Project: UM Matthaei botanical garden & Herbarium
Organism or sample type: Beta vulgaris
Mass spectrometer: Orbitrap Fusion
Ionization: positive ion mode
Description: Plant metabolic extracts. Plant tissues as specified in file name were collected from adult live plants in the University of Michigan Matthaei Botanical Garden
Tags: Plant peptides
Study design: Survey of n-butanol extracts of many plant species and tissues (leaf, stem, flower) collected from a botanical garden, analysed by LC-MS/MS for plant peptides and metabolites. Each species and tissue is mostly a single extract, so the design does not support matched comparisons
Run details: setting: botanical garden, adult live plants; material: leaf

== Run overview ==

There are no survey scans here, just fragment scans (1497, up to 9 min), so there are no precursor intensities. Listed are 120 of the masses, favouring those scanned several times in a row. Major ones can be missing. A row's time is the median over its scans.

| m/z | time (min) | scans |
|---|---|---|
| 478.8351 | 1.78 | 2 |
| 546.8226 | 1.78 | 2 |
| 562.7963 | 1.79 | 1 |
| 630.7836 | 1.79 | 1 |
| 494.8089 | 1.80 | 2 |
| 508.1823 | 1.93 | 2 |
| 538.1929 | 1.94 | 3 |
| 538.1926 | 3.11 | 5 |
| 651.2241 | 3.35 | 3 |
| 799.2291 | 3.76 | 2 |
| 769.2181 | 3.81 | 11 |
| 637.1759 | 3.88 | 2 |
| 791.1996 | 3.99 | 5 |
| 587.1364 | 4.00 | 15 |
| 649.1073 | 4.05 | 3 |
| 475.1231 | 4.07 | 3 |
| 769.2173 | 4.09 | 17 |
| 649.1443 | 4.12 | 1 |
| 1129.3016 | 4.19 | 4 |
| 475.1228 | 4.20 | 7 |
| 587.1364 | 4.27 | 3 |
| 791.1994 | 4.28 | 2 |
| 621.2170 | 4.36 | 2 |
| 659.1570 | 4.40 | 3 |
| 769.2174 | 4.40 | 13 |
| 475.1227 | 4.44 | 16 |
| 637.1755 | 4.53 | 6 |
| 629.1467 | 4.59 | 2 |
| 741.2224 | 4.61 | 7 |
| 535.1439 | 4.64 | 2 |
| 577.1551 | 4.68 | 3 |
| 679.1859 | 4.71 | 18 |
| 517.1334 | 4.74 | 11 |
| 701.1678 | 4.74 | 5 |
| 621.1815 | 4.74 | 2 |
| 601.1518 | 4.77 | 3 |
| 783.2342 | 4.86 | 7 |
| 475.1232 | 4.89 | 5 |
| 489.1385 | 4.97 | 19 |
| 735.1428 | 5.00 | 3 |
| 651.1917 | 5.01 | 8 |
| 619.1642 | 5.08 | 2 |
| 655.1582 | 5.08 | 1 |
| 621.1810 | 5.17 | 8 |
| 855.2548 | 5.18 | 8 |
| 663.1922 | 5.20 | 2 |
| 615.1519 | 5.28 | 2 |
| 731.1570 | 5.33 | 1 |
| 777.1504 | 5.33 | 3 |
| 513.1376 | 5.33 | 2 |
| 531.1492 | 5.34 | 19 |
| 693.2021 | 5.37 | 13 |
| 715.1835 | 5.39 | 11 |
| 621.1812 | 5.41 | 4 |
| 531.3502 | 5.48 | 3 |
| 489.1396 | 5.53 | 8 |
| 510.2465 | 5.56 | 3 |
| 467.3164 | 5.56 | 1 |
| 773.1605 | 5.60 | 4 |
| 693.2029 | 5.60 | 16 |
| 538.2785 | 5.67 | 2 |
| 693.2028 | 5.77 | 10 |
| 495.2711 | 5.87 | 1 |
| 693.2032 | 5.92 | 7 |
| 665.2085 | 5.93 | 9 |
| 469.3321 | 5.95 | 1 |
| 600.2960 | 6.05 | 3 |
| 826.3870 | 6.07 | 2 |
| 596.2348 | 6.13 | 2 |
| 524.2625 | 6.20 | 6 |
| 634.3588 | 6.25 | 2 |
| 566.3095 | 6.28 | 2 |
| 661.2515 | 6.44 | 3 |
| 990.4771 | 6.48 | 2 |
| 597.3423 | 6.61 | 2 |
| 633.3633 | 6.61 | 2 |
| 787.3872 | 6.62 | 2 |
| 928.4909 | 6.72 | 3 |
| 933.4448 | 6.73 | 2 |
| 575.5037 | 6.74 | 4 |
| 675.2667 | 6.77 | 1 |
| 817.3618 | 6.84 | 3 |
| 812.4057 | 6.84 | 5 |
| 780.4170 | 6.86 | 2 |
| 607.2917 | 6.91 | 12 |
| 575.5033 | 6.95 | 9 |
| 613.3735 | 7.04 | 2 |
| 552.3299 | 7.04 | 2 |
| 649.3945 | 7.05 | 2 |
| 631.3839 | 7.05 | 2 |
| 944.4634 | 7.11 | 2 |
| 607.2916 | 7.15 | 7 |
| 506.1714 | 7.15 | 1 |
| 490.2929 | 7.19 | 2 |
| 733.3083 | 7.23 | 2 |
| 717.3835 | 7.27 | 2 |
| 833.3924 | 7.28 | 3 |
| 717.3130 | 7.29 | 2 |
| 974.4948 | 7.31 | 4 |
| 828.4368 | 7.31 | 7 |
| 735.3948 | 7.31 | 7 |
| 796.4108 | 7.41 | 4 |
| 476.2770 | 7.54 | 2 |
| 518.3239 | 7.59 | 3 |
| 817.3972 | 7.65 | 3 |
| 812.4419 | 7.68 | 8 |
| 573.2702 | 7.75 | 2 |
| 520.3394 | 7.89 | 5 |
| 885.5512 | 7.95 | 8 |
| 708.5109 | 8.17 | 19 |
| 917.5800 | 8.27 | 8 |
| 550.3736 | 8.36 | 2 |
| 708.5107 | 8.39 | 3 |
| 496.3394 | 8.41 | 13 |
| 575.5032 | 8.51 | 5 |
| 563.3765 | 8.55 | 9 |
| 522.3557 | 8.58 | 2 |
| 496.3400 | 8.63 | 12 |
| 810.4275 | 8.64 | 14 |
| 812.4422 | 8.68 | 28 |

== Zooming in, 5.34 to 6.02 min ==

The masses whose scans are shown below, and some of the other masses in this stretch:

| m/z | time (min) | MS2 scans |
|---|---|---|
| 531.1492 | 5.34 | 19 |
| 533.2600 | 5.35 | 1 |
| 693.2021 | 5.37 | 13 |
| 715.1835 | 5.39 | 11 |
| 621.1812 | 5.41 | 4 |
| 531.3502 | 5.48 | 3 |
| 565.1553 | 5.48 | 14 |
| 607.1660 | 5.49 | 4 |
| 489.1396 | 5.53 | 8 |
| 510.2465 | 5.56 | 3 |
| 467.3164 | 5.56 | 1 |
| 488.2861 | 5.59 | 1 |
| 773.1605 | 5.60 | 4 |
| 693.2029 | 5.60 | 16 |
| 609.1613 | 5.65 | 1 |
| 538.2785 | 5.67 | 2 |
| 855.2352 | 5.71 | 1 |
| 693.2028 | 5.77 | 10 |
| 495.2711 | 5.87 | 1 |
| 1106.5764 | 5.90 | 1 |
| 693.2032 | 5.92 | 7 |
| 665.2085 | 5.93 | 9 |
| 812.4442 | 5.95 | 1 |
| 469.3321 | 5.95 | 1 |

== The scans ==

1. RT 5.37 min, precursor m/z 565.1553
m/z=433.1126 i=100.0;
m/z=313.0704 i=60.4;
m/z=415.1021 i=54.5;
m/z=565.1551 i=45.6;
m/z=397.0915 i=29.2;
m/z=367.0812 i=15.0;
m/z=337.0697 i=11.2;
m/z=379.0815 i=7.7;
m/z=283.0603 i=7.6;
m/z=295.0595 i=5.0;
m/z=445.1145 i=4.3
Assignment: C26H29O14+; most likely C26H28O14 as [M+H]+. No structure assigned.
Chance of each structure for C26H28O14 [M+H]+: O=c1cc(-c2ccc(O)cc2)oc2c(C3OC(CO)C(O)C(O)C3OC3OCC(O)C(O)C3O)c(O)cc(O)c12 34%; Isovitexin 2''-O-arabinoside, O=c1cc(-c2ccc(O)cc2)oc2cc(O)c(C3OC(CO)C(O)C(O)C3OC3OCC(O)C(O)C3O)c(O)c12 13%; other 53%
Peak assignments: m/z 283.0603 C16H11O5+; m/z 295.0595 C17H11O5+; m/z 313.0704 C17H13O6+; m/z 337.0697 C19H13O6+; m/z 367.0812 C20H15O7+; m/z 397.0915 C21H17O8+; m/z 415.1021 C21H19O9+; m/z 433.1126 C21H21O10+; m/z 445.1145 C22H21O10+; m/z 565.1551 C26H29O14+ precursor

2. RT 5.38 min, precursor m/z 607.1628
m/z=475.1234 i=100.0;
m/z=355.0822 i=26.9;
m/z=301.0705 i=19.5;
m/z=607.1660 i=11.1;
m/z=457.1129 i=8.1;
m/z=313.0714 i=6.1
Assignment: C28H31O15+; most likely C28H30O15 as [M+H]+. No structure assigned.
Peak assignments: m/z 301.0705 C16H13O6+; m/z 313.0714 C17H13O6+; m/z 355.0822 C19H15O7+; m/z 457.1129 C23H21O10+; m/z 475.1234 C23H23O11+; m/z 607.1660 C28H31O15+ precursor

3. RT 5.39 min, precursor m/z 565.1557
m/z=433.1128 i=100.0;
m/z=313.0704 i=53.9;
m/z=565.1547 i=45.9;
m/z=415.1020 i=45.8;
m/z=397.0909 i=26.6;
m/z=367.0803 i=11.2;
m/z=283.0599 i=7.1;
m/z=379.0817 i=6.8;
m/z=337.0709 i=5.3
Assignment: C26H29O14+; most likely C26H28O14 as [M+H]+. No structure assigned.
Chance of each structure for C26H28O14 [M+H]+: O=c1cc(-c2ccc(O)cc2)oc2c(C3OC(CO)C(O)C(O)C3OC3OCC(O)C(O)C3O)c(O)cc(O)c12 34%; Isovitexin 2''-O-arabinoside, O=c1cc(-c2ccc(O)cc2)oc2cc(O)c(C3OC(CO)C(O)C(O)C3OC3OCC(O)C(O)C3O)c(O)c12 13%; other 53%
Peak assignments: m/z 283.0599 C16H11O5+; m/z 313.0704 C17H13O6+; m/z 337.0709 C19H13O6+; m/z 367.0803 C20H15O7+; m/z 397.0909 C21H17O8+; m/z 415.1020 C21H19O9+; m/z 433.1128 C21H21O10+; m/z 565.1547 C26H29O14+ precursor

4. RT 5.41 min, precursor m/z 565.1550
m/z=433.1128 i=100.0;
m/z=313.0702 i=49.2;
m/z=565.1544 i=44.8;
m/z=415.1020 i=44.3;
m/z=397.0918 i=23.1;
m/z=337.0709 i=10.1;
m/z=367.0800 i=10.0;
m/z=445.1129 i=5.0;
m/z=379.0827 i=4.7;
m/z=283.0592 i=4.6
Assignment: C26H29O14+; most likely C26H28O14 as [M+H]+. No structure assigned.
Chance of each structure for C26H28O14 [M+H]+: O=c1cc(-c2ccc(O)cc2)oc2c(C3OC(CO)C(O)C(O)C3OC3OCC(O)C(O)C3O)c(O)cc(O)c12 34%; Isovitexin 2''-O-arabinoside, O=c1cc(-c2ccc(O)cc2)oc2cc(O)c(C3OC(CO)C(O)C(O)C3OC3OCC(O)C(O)C3O)c(O)c12 13%; other 53%
Peak assignments: m/z 283.0592 C16H11O5+; m/z 313.0702 C17H13O6+; m/z 337.0709 C19H13O6+; m/z 367.0800 C20H15O7+; m/z 397.0918 C21H17O8+; m/z 415.1020 C21H19O9+; m/z 433.1128 C21H21O10+; m/z 445.1129 C22H21O10+; m/z 565.1544 C26H29O14+ precursor

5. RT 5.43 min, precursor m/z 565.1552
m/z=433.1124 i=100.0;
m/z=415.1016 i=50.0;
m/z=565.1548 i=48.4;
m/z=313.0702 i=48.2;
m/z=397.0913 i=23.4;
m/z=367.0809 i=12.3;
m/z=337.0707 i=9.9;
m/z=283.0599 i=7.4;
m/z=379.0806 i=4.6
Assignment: C26H29O14+; most likely C26H28O14 as [M+H]+. No structure assigned.
Chance of each structure for C26H28O14 [M+H]+: O=c1cc(-c2ccc(O)cc2)oc2c(C3OC(CO)C(O)C(O)C3OC3OCC(O)C(O)C3O)c(O)cc(O)c12 34%; Isovitexin 2''-O-arabinoside, O=c1cc(-c2ccc(O)cc2)oc2cc(O)c(C3OC(CO)C(O)C(O)C3OC3OCC(O)C(O)C3O)c(O)c12 13%; other 53%
Peak assignments: m/z 283.0599 C16H11O5+; m/z 313.0702 C17H13O6+; m/z 337.0707 C19H13O6+; m/z 367.0809 C20H15O7+; m/z 397.0913 C21H17O8+; m/z 415.1016 C21H19O9+; m/z 433.1124 C21H21O10+; m/z 565.1548 C26H29O14+ precursor

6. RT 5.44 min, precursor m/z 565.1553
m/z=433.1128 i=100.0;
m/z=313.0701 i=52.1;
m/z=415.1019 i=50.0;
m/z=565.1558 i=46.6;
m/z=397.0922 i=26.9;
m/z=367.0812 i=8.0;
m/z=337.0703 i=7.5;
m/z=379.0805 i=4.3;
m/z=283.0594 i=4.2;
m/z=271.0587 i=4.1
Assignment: C26H29O14+; most likely C26H28O14 as [M+H]+. No structure assigned.
Chance of each structure for C26H28O14 [M+H]+: O=c1cc(-c2ccc(O)cc2)oc2c(C3OC(CO)C(O)C(O)C3OC3OCC(O)C(O)C3O)c(O)cc(O)c12 34%; Isovitexin 2''-O-arabinoside, O=c1cc(-c2ccc(O)cc2)oc2cc(O)c(C3OC(CO)C(O)C(O)C3OC3OCC(O)C(O)C3O)c(O)c12 13%; other 53%
Peak assignments: m/z 283.0594 C16H11O5+; m/z 313.0701 C17H13O6+; m/z 337.0703 C19H13O6+; m/z 367.0812 C20H15O7+; m/z 397.0922 C21H17O8+; m/z 415.1019 C21H19O9+; m/z 433.1128 C21H21O10+; m/z 565.1558 C26H29O14+ precursor

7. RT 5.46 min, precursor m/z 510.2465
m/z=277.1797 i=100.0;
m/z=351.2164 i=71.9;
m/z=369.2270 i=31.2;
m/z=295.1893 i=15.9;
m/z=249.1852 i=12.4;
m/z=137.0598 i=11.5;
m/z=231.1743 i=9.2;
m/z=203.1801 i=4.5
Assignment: Precursor loses C2H8NO4P to 369.2270. Tentative formulas, best first: C22H41NO10P+ 0.57; C27H37NNaO7+ 0.28; C29H36NO7+ 0.08. If C22H41NO10P+: fragments: 369.2270 C20H33O6+, 351.2164 C20H31O5+, 295.1893 C17H27O4+, 277.1797 C17H25O3+, 249.1852 C16H25O2+, 231.1743 C16H23O+, 203.1801 C15H23+, 137.0598 C8H9O2+.

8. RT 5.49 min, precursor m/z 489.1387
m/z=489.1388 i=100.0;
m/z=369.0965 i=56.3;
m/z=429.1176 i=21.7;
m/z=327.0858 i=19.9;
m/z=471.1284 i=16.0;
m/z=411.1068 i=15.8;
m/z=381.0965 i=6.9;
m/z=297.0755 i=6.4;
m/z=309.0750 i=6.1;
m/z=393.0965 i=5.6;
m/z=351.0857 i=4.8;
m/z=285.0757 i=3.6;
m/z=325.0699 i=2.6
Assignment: C24H25O11+; most likely C24H24O11 as [M+H]+. No structure assigned. Class: Flavonoids.
Chance of each structure for C24H24O11 [M+H]+: COc1ccc(-c2cc(=O)c3c(O)cc(O)c(C4OC(CO)C(O)C(O)C4OC(C)=O)c3o2)cc1 (in silico) 15%; other 85%
Peak assignments: m/z 285.0757 C16H13O5+; m/z 297.0755 C17H13O5+; m/z 309.0750 C18H13O5+; m/z 325.0699 C18H13O6+; m/z 327.0858 C18H15O6+; m/z 351.0857 C20H15O6+; m/z 369.0965 C20H17O7+; m/z 381.0965 C21H17O7+; m/z 393.0965 C22H17O7+; m/z 411.1068 C22H19O8+ (loss of C2H6O3); m/z 429.1176 C22H21O9+ (loss of C2H4O2); m/z 471.1284 C24H23O10+ (loss of H2O); m/z 489.1388 C24H25O11+ precursor

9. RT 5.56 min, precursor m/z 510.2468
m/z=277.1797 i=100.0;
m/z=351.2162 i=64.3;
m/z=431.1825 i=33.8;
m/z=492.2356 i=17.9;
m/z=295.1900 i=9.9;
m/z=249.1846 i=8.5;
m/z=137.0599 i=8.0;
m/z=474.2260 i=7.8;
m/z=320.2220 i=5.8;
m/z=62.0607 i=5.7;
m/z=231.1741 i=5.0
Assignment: Precursor loses H2O to 492.2356. Tentative formulas, best first: C27H37NNaO7+ 0.79. Top candidate: [M+Na]+ of C27H37NO7. If C27H37NNaO7+: peaks explained: 492.2356 C27H35NNaO6+, 320.2220 C19H30NO3+, 295.1900 C17H27O4+, 277.1797 C17H25O3+, 249.1846 C16H25O2+, 231.1741 C16H23O+, 137.0599 C8H9O2+, 62.0607 C2H8NO+.

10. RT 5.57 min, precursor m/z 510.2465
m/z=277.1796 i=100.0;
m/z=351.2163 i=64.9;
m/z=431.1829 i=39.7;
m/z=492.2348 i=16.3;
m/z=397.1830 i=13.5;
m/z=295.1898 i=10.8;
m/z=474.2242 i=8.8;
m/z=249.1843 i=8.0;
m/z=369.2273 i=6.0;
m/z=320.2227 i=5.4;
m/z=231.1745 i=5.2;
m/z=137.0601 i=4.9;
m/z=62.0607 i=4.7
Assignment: Precursor loses H2O to 492.2348. Tentative formulas, best first: C27H37NNaO7+ 0.81. Top candidate: [M+Na]+ of C27H37NO7. If C27H37NNaO7+: peaks explained: 492.2348 C27H35NNaO6+, 369.2273 C20H33O6+, 320.2227 C19H30NO3+, 295.1898 C17H27O4+, 277.1796 C17H25O3+, 249.1843 C16H25O2+, 231.1745 C16H23O+, 137.0601 C8H9O2+, 62.0607 C2H8NO+.

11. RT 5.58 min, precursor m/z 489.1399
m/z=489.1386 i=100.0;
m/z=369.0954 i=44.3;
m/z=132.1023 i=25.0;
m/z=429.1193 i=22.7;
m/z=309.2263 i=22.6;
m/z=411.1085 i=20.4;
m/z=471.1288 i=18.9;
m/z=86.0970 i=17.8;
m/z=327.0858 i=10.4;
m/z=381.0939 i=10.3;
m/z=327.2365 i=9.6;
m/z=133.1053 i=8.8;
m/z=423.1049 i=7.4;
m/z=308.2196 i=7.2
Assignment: Precursor loses H2O to 471.1288, C2H4O2 to 429.1193, C6H10O5 to 327.0858. Small ions: 132.1023 C6H14NO2+, 86.0970 C5H12N+.

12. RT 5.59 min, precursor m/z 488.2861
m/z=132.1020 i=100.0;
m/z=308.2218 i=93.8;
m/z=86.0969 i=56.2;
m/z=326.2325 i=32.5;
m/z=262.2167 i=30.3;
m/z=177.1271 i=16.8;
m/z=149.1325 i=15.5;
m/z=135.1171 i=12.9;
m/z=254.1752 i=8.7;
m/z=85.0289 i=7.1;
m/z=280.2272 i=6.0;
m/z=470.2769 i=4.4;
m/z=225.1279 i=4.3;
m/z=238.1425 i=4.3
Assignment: Composition C24H42NO9+; not identified further. Class: Carboxylic acids and derivatives.
Peak assignments: m/z 85.0289 C4H5O2+; m/z 86.0969 C5H12N+; m/z 132.1020 C6H14NO2+; m/z 135.1171 C10H15+; m/z 149.1325 C11H17+; m/z 177.1271 C12H17O+; m/z 225.1279 C16H17O+; m/z 254.1752 C14H24NO3+; m/z 262.2167 C17H28NO+; m/z 280.2272 C17H30NO2+; m/z 308.2218 C18H30NO3+; m/z 326.2325 C18H32NO4+; m/z 470.2769 C24H40NO8+ (loss of H2O)

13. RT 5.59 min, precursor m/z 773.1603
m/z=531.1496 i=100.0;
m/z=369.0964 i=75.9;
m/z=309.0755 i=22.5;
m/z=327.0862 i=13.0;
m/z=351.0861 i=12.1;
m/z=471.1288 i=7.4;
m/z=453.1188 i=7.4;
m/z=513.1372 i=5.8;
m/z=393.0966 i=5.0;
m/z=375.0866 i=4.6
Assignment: Tentative composition C32H37O20S+.
Peak assignments: m/z 309.0755 C18H13O5+; m/z 327.0862 C18H15O6+; m/z 351.0861 C20H15O6+; m/z 375.0866 C22H15O6+; m/z 453.1188 C24H21O9+; m/z 471.1288 C24H23O10+

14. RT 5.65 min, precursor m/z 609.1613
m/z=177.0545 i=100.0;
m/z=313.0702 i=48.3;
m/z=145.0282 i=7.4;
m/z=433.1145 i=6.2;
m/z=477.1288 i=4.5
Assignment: C31H29O13+; most likely C31H28O13 as [M+H]+. No structure assigned. Class: Flavonoids.
Chance of each structure for C31H28O13 [M+H]+: COc1cc(C=CC(=O)OC2C(c3c(O)cc(O)c4c(=O)cc(-c5ccc(O)cc5)oc34)OC(CO)C(O)C2O)ccc1O 26%; Vitexin 2''-O-(E)-ferulate, COc1cc(C=CC(=O)OC2C(c3c(O)cc4oc(-c5ccc(O)cc5)cc(=O)c4c3O)OC(CO)C(O)C2O)ccc1O 7%; other 67%
Peak assignments: m/z 145.0282 C9H5O2+; m/z 177.0545 C10H9O3+; m/z 313.0702 C17H13O6+; m/z 433.1145 C21H21O10+

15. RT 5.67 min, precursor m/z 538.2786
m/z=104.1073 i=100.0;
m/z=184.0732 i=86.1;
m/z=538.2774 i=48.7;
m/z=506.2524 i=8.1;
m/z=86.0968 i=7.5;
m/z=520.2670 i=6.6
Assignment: Small ions: 104.1073 C5H14NO+, 86.0968 C5H12N+. Tentative formulas, best first: C29H41NNaO7+ 0.46.

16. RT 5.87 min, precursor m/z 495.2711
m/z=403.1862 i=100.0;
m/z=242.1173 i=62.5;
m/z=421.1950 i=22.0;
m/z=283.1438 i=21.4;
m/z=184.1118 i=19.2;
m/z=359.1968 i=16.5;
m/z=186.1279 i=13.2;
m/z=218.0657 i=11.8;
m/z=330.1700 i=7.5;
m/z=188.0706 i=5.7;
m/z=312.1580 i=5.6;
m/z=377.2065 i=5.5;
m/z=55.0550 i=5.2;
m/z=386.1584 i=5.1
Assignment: Tentative composition C28H40NaO6+. This ion alone may not settle the call. Some main peaks are unassigned, so the spectrum may be mixed.

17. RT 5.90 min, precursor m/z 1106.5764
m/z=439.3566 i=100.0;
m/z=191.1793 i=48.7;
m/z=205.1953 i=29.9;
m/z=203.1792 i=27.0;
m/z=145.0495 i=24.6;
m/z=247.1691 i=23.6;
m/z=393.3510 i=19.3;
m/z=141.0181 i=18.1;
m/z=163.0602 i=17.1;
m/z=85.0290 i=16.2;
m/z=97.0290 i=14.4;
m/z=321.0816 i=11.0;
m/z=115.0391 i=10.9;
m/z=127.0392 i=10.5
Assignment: C53H88NO23+; most likely C53H84O23 as [M+NH4]+. No structure assigned. Class: Prenol lipids.
Chance of each structure for C53H84O23 [M+NH4]+: CC1(C)CCC2(C(=O)OC3OC(CO)C(O)C(O)C3O)CCC3(C)C(=CCC4C5(C)CCC(OC6OC(C(=O)O)C(O)C(OC7OC(CO)C(O)C(O)C7O)C6OC6OC(CO)C(O)C6O)C(C)(C)C5CCC43C)C2C1 7%; Kalopanax-Saponin F, CC1(C)CCC2(C(=O)OC3OC(CO)C(O)C(O)C3O)CCC3(C)C(=CCC4C5(C)CCC(OC6OC(C(=O)O)C(O)C(OC7OC(CO)C(O)C(O)C7O)C6OC6OCC(O)C(O)C6O)C(C)(C)C5CCC43C)C2C1 5%; Tarasaponin IV, CC1(C)CCC2(C(=O)OC3OC(CO)C(O)C(O)C3O)CCC3(C)C(=CCC4C5(C)CCC(OC6OC(C(=O)O)C(OC7OC(CO)C(O)C7O)C(O)C6OC6OC(CO)C(O)C(O)C6O)C(C)(C)C5CCC43C)C2C1 4%; other 84%
Peak assignments: m/z 85.0290 C4H5O2+; m/z 97.0290 C5H5O2+; m/z 115.0391 C5H7O3+; m/z 127.0392 C6H7O3+; m/z 141.0181 C6H5O4+; m/z 145.0495 C6H9O4+; m/z 163.0602 C6H11O5+; m/z 191.1793 C14H23+; m/z 203.1792 C15H23+; m/z 205.1953 C15H25+; m/z 247.1691 C16H23O2+; m/z 321.0816 C12H17O10+; m/z 393.3510 C29H45+; m/z 439.3566 C30H47O2+

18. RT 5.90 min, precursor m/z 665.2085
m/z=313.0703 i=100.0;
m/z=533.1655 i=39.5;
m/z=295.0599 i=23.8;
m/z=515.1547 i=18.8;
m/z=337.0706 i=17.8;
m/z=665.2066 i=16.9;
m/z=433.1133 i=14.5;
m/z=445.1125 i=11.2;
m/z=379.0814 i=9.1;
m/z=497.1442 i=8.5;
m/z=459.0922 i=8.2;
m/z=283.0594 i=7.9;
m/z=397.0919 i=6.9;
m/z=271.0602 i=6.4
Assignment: C31H37O16+; most likely C31H36O16 as [M+H]+. No structure assigned. Class: Flavonoids.
Peak assignments: m/z 271.0602 C15H11O5+; m/z 283.0594 C16H11O5+; m/z 295.0599 C17H11O5+; m/z 313.0703 C17H13O6+; m/z 337.0706 C19H13O6+; m/z 379.0814 C21H15O7+; m/z 397.0919 C21H17O8+; m/z 433.1133 C21H21O10+; m/z 445.1125 C22H21O10+; m/z 459.0922 C22H19O11+; m/z 497.1442 C26H25O10+; m/z 515.1547 C26H27O11+; m/z 533.1655 C26H29O12+; m/z 665.2066 C31H37O16+ precursor

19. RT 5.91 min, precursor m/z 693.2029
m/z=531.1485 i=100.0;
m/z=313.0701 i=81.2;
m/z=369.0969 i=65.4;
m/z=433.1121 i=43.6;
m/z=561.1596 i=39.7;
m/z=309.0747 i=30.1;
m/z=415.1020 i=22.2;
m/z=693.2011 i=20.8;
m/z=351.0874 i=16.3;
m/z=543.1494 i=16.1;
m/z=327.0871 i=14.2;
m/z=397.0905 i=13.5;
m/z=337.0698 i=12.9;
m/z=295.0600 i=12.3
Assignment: C32H37O17+; most likely C32H36O17 as [M+H]+. No structure assigned.
Peak assignments: m/z 295.0600 C17H11O5+; m/z 309.0747 C18H13O5+; m/z 313.0701 C17H13O6+; m/z 327.0871 C18H15O6+; m/z 337.0698 C19H13O6+; m/z 351.0874 C20H15O6+; m/z 369.0969 C20H17O7+; m/z 397.0905 C21H17O8+; m/z 415.1020 C21H19O9+; m/z 433.1121 C21H21O10+; m/z 531.1485 C26H27O12+; m/z 543.1494 C27H27O12+; m/z 561.1596 C27H29O13+; m/z 693.2011 C32H37O17+ precursor

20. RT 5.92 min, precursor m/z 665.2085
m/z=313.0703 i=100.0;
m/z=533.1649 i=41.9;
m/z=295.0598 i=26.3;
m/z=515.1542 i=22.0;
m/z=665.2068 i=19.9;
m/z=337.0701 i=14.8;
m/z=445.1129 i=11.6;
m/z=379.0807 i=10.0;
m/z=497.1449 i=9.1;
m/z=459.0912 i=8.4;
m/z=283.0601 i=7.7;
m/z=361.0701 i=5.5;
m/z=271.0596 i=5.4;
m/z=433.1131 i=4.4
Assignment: C31H37O16+; most likely C31H36O16 as [M+H]+. No structure assigned. Class: Flavonoids.
Peak assignments: m/z 271.0596 C15H11O5+; m/z 283.0601 C16H11O5+; m/z 295.0598 C17H11O5+; m/z 313.0703 C17H13O6+; m/z 337.0701 C19H13O6+; m/z 361.0701 C21H13O6+; m/z 379.0807 C21H15O7+; m/z 433.1131 C21H21O10+; m/z 445.1129 C22H21O10+; m/z 459.0912 C22H19O11+; m/z 497.1449 C26H25O10+; m/z 515.1542 C26H27O11+; m/z 533.1649 C26H29O12+; m/z 665.2068 C31H37O16+ precursor

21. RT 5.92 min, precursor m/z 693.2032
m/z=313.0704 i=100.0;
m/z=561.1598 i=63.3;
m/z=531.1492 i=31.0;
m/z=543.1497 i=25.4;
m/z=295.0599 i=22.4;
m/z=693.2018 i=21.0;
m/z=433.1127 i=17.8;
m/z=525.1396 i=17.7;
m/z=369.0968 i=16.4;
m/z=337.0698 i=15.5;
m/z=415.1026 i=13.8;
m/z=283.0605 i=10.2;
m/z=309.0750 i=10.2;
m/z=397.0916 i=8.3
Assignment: C32H37O17+; most likely C32H36O17 as [M+H]+. No structure assigned.
Peak assignments: m/z 283.0605 C16H11O5+; m/z 295.0599 C17H11O5+; m/z 309.0750 C18H13O5+; m/z 313.0704 C17H13O6+; m/z 337.0698 C19H13O6+; m/z 369.0968 C20H17O7+; m/z 397.0916 C21H17O8+; m/z 415.1026 C21H19O9+; m/z 433.1127 C21H21O10+; m/z 525.1396 C27H25O11+; m/z 531.1492 C26H27O12+; m/z 543.1497 C27H27O12+; m/z 561.1598 C27H29O13+; m/z 693.2018 C32H37O17+ precursor

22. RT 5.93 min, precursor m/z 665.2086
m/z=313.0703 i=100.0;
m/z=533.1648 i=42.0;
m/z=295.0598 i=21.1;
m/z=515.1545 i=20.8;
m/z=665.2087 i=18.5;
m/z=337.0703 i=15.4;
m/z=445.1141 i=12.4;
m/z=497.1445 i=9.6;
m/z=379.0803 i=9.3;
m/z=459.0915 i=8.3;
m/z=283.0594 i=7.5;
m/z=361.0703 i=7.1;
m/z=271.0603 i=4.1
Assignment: C31H37O16+; most likely C31H36O16 as [M+H]+. No structure assigned. Class: Flavonoids.
Peak assignments: m/z 271.0603 C15H11O5+; m/z 283.0594 C16H11O5+; m/z 295.0598 C17H11O5+; m/z 313.0703 C17H13O6+; m/z 337.0703 C19H13O6+; m/z 361.0703 C21H13O6+; m/z 379.0803 C21H15O7+; m/z 445.1141 C22H21O10+; m/z 459.0915 C22H19O11+; m/z 497.1445 C26H25O10+; m/z 515.1545 C26H27O11+; m/z 533.1648 C26H29O12+; m/z 665.2087 C31H37O16+ precursor

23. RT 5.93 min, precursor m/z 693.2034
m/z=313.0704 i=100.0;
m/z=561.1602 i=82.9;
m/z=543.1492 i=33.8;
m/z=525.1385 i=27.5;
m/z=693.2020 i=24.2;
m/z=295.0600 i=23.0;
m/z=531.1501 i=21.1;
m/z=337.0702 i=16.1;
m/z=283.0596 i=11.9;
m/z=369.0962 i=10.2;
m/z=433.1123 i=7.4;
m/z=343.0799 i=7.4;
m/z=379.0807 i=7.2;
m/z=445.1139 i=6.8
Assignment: C32H37O17+; most likely C32H36O17 as [M+H]+. No structure assigned.
Peak assignments: m/z 283.0596 C16H11O5+; m/z 295.0600 C17H11O5+; m/z 313.0704 C17H13O6+; m/z 337.0702 C19H13O6+; m/z 343.0799 C18H15O7+; m/z 369.0962 C20H17O7+; m/z 379.0807 C21H15O7+; m/z 433.1123 C21H21O10+; m/z 445.1139 C22H21O10+; m/z 525.1385 C27H25O11+; m/z 531.1501 C26H27O12+; m/z 543.1492 C27H27O12+; m/z 561.1602 C27H29O13+; m/z 693.2020 C32H37O17+ precursor

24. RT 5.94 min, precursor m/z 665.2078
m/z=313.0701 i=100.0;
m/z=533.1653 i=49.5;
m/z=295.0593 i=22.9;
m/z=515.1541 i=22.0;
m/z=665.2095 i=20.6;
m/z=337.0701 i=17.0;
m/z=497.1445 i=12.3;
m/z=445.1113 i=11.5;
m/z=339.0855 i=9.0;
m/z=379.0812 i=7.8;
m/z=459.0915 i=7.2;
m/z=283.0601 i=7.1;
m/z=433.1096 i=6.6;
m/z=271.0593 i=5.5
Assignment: C31H37O16+; most likely C31H36O16 as [M+H]+. No structure assigned. Class: Flavonoids.
Peak assignments: m/z 271.0593 C15H11O5+; m/z 283.0601 C16H11O5+; m/z 295.0593 C17H11O5+; m/z 313.0701 C17H13O6+; m/z 337.0701 C19H13O6+; m/z 339.0855 C19H15O6+; m/z 379.0812 C21H15O7+; m/z 445.1113 C22H21O10+; m/z 459.0915 C22H19O11+; m/z 497.1445 C26H25O10+; m/z 515.1541 C26H27O11+; m/z 533.1653 C26H29O12+; m/z 665.2095 C31H37O16+ precursor

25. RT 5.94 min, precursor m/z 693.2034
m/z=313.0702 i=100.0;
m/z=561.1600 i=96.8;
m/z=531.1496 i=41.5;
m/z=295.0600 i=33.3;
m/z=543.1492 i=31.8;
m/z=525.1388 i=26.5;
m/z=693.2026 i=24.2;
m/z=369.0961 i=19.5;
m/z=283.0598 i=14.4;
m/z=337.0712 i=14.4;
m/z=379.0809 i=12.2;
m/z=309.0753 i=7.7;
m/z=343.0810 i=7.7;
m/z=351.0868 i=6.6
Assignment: C32H37O17+; most likely C32H36O17 as [M+H]+. No structure assigned.
Peak assignments: m/z 283.0598 C16H11O5+; m/z 295.0600 C17H11O5+; m/z 309.0753 C18H13O5+; m/z 313.0702 C17H13O6+; m/z 337.0712 C19H13O6+; m/z 343.0810 C18H15O7+; m/z 351.0868 C20H15O6+; m/z 369.0961 C20H17O7+; m/z 379.0809 C21H15O7+; m/z 525.1388 C27H25O11+; m/z 531.1496 C26H27O12+; m/z 543.1492 C27H27O12+; m/z 561.1600 C27H29O13+; m/z 693.2026 C32H37O17+ precursor

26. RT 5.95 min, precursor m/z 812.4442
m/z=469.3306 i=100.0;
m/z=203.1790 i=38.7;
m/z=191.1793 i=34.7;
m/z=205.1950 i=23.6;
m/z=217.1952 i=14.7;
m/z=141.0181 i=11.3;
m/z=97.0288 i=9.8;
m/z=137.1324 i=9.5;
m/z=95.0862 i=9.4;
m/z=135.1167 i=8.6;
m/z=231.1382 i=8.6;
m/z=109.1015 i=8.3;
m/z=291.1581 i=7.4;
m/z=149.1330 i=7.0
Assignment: C41H66NO15+; most likely C41H62O15 as [M+NH4]+. No structure assigned.
Peak assignments: m/z 95.0862 C7H11+; m/z 97.0288 C5H5O2+; m/z 109.1015 C8H13+; m/z 135.1167 C10H15+; m/z 137.1324 C10H17+; m/z 141.0181 C6H5O4+; m/z 149.1330 C11H17+; m/z 191.1793 C14H23+; m/z 203.1790 C15H23+; m/z 205.1950 C15H25+; m/z 217.1952 C16H25+; m/z 231.1382 C15H19O2+; m/z 291.1581 C17H23O4+; m/z 469.3306 C30H45O4+

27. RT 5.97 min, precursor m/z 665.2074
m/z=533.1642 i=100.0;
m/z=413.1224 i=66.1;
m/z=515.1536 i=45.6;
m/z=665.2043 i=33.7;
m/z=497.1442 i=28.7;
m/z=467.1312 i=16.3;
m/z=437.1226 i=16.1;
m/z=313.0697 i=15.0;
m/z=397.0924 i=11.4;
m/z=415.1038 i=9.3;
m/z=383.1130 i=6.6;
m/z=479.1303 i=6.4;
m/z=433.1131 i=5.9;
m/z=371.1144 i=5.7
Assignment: C31H37O16+; most likely C31H36O16 as [M+H]+. No structure assigned. Class: Flavonoids.
Peak assignments: m/z 313.0697 C17H13O6+; m/z 371.1144 C20H19O7+; m/z 383.1130 C21H19O7+; m/z 397.0924 C21H17O8+; m/z 413.1224 C22H21O8+; m/z 415.1038 C21H19O9+; m/z 433.1131 C21H21O10+; m/z 437.1226 C24H21O8+; m/z 497.1442 C26H25O10+; m/z 515.1536 C26H27O11+; m/z 533.1642 C26H29O12+; m/z 665.2043 C31H37O16+ precursor

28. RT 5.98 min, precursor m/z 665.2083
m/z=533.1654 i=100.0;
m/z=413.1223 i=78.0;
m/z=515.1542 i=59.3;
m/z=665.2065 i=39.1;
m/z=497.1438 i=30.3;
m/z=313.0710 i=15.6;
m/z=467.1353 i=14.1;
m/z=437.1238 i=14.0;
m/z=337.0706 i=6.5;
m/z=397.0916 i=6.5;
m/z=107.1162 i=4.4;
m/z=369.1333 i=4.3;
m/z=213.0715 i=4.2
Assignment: C31H37O16+; most likely C31H36O16 as [M+H]+. No structure assigned. Class: Flavonoids.
Peak assignments: m/z 313.0710 C17H13O6+; m/z 337.0706 C19H13O6+; m/z 369.1333 C21H21O6+; m/z 397.0916 C21H17O8+; m/z 413.1223 C22H21O8+; m/z 437.1238 C24H21O8+; m/z 467.1353 C25H23O9+; m/z 497.1438 C26H25O10+; m/z 515.1542 C26H27O11+; m/z 533.1654 C26H29O12+; m/z 665.2065 C31H37O16+ precursor

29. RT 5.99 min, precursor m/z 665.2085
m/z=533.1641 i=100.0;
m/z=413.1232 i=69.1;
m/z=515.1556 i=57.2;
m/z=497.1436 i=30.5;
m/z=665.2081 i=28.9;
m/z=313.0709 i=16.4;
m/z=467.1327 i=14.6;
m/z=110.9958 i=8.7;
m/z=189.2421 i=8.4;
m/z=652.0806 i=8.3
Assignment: C31H37O16+; most likely C31H36O16 as [M+H]+. No structure assigned. Class: Flavonoids.
Peak assignments: m/z 313.0709 C17H13O6+; m/z 413.1232 C22H21O8+; m/z 467.1327 C25H23O9+; m/z 497.1436 C26H25O10+; m/z 515.1556 C26H27O11+; m/z 533.1641 C26H29O12+; m/z 665.2081 C31H37O16+ precursor

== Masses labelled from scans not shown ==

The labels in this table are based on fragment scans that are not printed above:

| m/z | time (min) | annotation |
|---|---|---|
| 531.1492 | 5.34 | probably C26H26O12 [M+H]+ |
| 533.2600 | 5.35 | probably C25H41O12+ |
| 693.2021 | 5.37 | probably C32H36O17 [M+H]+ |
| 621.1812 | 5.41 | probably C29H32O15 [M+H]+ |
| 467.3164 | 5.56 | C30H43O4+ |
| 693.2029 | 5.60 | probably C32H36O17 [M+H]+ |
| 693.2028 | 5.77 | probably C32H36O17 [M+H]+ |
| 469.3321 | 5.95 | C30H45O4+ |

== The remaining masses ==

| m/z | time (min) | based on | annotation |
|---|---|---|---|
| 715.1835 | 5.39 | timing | probably [M+Na]+ of the molecule that gives 693.2021 (C32H36O17) |
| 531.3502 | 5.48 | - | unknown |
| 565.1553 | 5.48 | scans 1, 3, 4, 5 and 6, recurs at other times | probably C26H28O14 [M+H]+ (perhaps background, or a peak's tail) |
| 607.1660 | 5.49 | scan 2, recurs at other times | probably C28H30O15 [M+H]+ (perhaps background, or a peak's tail) |
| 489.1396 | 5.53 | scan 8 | probably C24H24O11 [M+H]+ |
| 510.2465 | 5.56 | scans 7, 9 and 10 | unknown |
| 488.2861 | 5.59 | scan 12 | C24H42NO9+ |
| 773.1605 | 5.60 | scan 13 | tentatively C32H37O20S+ |
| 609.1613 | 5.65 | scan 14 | probably C31H28O13 [M+H]+ |
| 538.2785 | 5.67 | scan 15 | unknown |
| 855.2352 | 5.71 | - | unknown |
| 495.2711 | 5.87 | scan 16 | tentatively C28H40NaO6+ (the spectrum may be mixed) |
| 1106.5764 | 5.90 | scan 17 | probably C53H84O23 [M+NH4]+ |
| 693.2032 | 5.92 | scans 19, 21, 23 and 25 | probably C32H36O17 [M+H]+ |
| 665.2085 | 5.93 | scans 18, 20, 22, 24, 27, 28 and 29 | probably C31H36O16 [M+H]+ |
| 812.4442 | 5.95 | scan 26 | probably C41H62O15 [M+NH4]+ |

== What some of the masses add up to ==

- At 5.37 min, 2 masses probably come from one molecule, C32H36O17: 693.2021 [M+H]+ and 715.1835 [M+Na]+.